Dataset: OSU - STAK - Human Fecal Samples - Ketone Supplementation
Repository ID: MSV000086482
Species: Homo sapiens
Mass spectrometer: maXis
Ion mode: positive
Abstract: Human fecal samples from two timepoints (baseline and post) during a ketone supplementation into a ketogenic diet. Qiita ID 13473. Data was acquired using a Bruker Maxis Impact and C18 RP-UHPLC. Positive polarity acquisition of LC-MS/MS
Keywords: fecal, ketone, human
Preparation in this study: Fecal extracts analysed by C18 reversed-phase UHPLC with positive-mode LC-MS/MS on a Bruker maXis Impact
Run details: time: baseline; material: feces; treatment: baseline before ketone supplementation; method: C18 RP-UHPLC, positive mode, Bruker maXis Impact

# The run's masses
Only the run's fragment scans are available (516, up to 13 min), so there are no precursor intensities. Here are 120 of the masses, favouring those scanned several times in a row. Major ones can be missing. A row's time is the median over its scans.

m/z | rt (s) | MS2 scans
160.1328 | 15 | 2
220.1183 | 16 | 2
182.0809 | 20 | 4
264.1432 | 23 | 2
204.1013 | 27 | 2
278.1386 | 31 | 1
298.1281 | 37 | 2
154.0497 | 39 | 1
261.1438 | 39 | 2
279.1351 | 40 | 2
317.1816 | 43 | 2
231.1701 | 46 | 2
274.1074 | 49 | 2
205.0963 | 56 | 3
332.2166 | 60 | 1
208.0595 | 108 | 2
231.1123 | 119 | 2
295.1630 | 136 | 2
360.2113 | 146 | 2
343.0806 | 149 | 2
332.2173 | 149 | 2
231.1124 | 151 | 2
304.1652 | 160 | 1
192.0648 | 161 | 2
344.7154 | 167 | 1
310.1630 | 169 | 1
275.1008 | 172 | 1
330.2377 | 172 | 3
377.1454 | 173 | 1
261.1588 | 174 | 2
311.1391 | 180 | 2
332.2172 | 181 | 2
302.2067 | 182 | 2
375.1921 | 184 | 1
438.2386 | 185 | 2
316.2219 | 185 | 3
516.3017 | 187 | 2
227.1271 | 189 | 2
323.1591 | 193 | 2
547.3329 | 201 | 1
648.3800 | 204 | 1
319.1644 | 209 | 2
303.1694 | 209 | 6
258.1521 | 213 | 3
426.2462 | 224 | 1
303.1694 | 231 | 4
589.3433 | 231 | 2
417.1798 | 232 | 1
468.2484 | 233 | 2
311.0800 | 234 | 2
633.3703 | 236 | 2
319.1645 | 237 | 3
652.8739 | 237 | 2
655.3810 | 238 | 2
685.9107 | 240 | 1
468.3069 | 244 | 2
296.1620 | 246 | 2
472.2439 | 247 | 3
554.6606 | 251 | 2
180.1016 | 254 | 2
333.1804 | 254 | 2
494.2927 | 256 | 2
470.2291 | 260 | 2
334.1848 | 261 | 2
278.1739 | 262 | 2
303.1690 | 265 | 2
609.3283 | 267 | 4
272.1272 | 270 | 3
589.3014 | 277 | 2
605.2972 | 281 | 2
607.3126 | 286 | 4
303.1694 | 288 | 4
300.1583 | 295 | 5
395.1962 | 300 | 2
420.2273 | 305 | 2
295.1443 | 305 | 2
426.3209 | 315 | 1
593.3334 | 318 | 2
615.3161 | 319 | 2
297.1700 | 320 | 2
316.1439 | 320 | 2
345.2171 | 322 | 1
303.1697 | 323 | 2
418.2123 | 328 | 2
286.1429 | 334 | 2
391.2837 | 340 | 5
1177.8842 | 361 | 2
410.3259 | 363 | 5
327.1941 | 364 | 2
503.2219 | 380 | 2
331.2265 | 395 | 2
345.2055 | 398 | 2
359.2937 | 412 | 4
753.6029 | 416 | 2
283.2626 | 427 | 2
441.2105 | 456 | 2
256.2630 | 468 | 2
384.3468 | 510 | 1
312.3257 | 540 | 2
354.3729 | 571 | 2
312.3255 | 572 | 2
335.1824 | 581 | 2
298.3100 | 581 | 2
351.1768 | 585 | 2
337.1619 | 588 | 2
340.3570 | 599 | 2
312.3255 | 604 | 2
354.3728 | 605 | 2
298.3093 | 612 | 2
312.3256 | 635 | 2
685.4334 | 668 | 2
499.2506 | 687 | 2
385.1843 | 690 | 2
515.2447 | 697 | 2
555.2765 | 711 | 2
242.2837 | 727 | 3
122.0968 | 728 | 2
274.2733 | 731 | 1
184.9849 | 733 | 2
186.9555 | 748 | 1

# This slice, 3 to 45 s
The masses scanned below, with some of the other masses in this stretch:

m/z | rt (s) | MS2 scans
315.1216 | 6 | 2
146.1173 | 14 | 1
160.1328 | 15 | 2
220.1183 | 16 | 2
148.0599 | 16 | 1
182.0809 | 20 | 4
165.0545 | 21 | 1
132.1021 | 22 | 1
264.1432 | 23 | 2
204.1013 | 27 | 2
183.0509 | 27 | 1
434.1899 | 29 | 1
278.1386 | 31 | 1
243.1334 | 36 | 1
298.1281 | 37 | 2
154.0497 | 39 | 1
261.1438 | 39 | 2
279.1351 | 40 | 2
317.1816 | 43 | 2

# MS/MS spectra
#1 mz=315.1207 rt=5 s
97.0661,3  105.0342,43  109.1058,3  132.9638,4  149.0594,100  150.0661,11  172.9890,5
Peaks explained: 149.0594 C9H9O2+, 105.0342 C7H5O+. [M+H]+ of C18H18O5, probably Diethylene glycol dibenzoate, O=C(OCCOCCOC(=O)c1ccccc1)c1ccccc1.
Structure candidates for C18H18O5 [M+H]+, most likely first: 84% Diethylene glycol dibenzoate, O=C(OCCOCCOC(=O)c1ccccc1)c1ccccc1; 16% none of these

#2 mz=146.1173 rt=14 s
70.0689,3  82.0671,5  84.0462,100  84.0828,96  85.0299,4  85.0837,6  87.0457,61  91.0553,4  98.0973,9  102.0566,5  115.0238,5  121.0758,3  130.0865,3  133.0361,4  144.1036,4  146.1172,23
The ion is C7H16NO2+. This scan alone may not settle the call. Much of the strong signal is not assigned to this ion.

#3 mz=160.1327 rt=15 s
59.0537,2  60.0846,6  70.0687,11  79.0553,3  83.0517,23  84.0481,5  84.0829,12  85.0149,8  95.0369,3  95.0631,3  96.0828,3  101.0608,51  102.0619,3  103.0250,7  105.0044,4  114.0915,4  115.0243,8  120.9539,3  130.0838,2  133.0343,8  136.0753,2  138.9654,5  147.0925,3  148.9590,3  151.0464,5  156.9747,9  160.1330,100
The ion is C8H18NO2+. This scan alone may not settle the call.

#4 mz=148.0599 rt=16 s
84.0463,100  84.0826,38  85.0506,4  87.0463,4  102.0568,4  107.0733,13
The ion is C5H10NO4+. Much of the strong signal is not assigned to this ion.

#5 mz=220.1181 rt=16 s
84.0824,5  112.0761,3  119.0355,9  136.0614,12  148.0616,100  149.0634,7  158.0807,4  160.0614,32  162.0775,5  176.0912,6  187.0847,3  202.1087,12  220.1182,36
Assigned ions: 202.1087 C10H12N5+, 162.0775 C7H8N5+, 160.0614 C7H6N5+, 148.0616 C6H6N5+, 136.0614 C5H6N5+, 119.0355 C5H3N4+. [M+H]+ of C10H13N5O; best candidate, uncertain: Zeatin, CC(=CCNc1nc[nH]c2ncnc1-2)CO. Likely class: Imidazopyrimidines.
Structure candidates for C10H13N5O [M+H]+, most likely first: 50% Zeatin, CC(=CCNc1nc[nH]c2ncnc1-2)CO; 7% CC1(C)OC1CNc1ncnc2nc[nH]c12 (in silico); 4% 3-ethyl-1-(7H-purin-6-yl)azetidin-3-ol, CCC1(O)CN(c2ncnc3nc[nH]c23)C1; 39% none of these

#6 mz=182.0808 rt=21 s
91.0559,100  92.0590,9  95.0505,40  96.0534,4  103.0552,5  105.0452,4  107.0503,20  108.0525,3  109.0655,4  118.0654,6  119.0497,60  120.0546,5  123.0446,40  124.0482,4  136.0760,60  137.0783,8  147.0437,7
Fragments: 136.0760 C8H10NO+, 123.0446 C7H7O2+, 119.0497 C8H7O+. Putatively Tyrosine (C9H11NO3, [M+H]+): NC(Cc1ccc(O)cc1)C(=O)O Stereochemistry is not determined. Belongs to Organic acids and derivatives > Carboxylic acids and derivatives.

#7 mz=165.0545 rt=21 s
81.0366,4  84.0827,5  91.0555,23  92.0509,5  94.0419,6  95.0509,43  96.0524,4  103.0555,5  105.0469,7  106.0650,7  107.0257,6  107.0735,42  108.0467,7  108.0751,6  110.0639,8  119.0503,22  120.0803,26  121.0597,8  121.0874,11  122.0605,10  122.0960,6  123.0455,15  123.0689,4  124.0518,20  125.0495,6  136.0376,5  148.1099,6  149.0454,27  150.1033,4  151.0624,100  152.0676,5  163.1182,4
Appears at about the same time as scan 6, and together they fit one molecule, C9H11NO3, as [M+H]+ there and [M+H-NH3]+ here. Without that clue: Precursor loses CH2O2 to 119.0503, C2H2O3 to 91.0555.

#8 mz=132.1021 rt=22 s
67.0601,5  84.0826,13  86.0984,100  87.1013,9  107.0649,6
The ion is C6H14NO2+. This scan alone may not settle the call.

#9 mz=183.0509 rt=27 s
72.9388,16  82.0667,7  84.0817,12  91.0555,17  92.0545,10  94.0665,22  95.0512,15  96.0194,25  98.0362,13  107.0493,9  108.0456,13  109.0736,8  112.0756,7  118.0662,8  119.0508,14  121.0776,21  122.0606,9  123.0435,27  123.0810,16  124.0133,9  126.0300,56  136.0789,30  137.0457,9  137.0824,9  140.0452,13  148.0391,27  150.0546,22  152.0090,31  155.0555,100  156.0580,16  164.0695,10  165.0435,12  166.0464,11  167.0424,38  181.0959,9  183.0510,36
Fragments: 155.0555 C5H7N4O2+, 126.0300 C4H4N3O2+. The ion is C6H7N4O3+.

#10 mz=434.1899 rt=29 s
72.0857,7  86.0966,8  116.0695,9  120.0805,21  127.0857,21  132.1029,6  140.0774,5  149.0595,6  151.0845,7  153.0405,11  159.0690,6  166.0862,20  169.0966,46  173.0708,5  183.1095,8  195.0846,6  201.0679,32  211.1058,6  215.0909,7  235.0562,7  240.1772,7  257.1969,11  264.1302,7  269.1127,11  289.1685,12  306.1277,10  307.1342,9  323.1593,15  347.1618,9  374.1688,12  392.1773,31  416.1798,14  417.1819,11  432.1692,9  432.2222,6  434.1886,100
C17H32N5O4S2+; most likely C17H31N5O4S2 as [M+H]+. No structure assigned. This scan alone may not settle the call.

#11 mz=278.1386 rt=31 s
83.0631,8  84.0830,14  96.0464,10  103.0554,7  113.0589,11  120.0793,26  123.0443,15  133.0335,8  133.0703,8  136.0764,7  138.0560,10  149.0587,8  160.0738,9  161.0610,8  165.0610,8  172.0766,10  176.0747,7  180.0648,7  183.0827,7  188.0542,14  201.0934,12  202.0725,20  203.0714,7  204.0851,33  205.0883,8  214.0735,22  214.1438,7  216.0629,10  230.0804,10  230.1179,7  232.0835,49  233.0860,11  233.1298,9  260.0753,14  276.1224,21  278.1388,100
Low-mass fragments fit 136.0764 C8H10NO+, 123.0443 C7H7O2+.

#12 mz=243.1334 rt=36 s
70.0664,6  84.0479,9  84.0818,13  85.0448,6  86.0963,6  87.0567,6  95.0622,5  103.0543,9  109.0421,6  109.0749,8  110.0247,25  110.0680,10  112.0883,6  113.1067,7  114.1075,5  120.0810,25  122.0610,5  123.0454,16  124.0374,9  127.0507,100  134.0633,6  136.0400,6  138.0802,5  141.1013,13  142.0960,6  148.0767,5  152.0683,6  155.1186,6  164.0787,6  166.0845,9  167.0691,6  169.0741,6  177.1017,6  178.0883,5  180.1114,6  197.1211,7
Fragments: 141.1013 C7H13N2O+, 127.0507 C5H7N2O2+, 120.0810 C8H10N+, 103.0543 C8H7+. Best ion formula, uncertain: C11H19N2O4+.

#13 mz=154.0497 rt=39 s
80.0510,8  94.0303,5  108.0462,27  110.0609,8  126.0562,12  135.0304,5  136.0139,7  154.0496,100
The ion is C7H8NO3+. This scan alone may not settle the call.

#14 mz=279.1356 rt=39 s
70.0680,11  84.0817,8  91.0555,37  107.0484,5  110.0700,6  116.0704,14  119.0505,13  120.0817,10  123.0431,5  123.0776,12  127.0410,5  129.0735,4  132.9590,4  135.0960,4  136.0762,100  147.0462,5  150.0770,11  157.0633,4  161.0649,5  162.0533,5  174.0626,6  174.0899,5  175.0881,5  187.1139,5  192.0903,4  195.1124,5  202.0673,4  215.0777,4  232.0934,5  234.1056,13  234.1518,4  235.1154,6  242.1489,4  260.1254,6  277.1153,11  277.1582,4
Low-mass fragments fit 136.0762 C8H10NO+, 116.0704 C5H10NO2+.

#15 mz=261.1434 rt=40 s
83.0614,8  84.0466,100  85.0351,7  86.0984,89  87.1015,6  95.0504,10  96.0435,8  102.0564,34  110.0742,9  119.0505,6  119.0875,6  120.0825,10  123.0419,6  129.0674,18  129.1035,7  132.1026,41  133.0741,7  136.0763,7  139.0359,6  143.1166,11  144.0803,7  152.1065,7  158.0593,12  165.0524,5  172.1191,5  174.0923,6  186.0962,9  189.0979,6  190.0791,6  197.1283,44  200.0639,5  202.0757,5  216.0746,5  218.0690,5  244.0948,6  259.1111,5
The ion is C11H21N2O5+. This scan alone may not settle the call. Much of the strong signal is not assigned to this ion.

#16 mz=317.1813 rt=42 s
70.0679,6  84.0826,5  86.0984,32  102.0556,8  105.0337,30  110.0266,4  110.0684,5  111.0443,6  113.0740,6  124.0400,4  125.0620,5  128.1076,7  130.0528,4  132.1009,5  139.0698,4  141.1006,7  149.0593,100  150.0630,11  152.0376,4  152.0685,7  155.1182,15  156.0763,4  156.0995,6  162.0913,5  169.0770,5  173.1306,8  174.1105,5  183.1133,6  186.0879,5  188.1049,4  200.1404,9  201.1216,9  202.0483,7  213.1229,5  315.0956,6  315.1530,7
Best ion formula, uncertain: C13H25N4O5+. This spectrum alone may not be enough to confirm it.

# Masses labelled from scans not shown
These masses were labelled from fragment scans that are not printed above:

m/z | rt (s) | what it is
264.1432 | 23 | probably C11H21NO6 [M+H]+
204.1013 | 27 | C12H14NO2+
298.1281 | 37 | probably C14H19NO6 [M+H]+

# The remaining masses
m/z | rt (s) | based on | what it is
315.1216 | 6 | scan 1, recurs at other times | likely Diethylene glycol dibenzoate, C18H18O5 [M+H]+, usually a lab contaminant (perhaps background, or a peak's tail)
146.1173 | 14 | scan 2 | probably C7H16NO2+ (the spectrum may be mixed)
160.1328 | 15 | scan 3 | probably C8H18NO2+
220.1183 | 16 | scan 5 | tentatively Zeatin, C10H13N5O [M+H]+
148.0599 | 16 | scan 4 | probably C5H10NO4+ (the spectrum may be mixed)
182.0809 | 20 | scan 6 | putatively Tyrosine, C9H11NO3 [M+H]+
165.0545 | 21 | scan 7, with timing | probably [M+H-NH3]+ of the molecule that gives 182.0809 (putatively Tyrosine)
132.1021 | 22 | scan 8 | probably C6H14NO2+
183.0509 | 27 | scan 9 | probably C6H7N4O3+
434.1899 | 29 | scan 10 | probably C17H31N5O4S2 [M+H]+
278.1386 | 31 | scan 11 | unknown
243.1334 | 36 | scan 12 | tentatively C11H19N2O4+
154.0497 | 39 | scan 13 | probably C7H8NO3+
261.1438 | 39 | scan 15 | probably C11H21N2O5+ (the spectrum may be mixed)
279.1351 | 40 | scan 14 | unknown
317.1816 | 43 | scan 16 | tentatively C13H25N4O5+

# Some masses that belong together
- At 20 s, 2 masses probably come from one molecule, putatively Tyrosine (C9H11NO3): 182.0809 [M+H]+ and 165.0545 [M+H-NH3]+.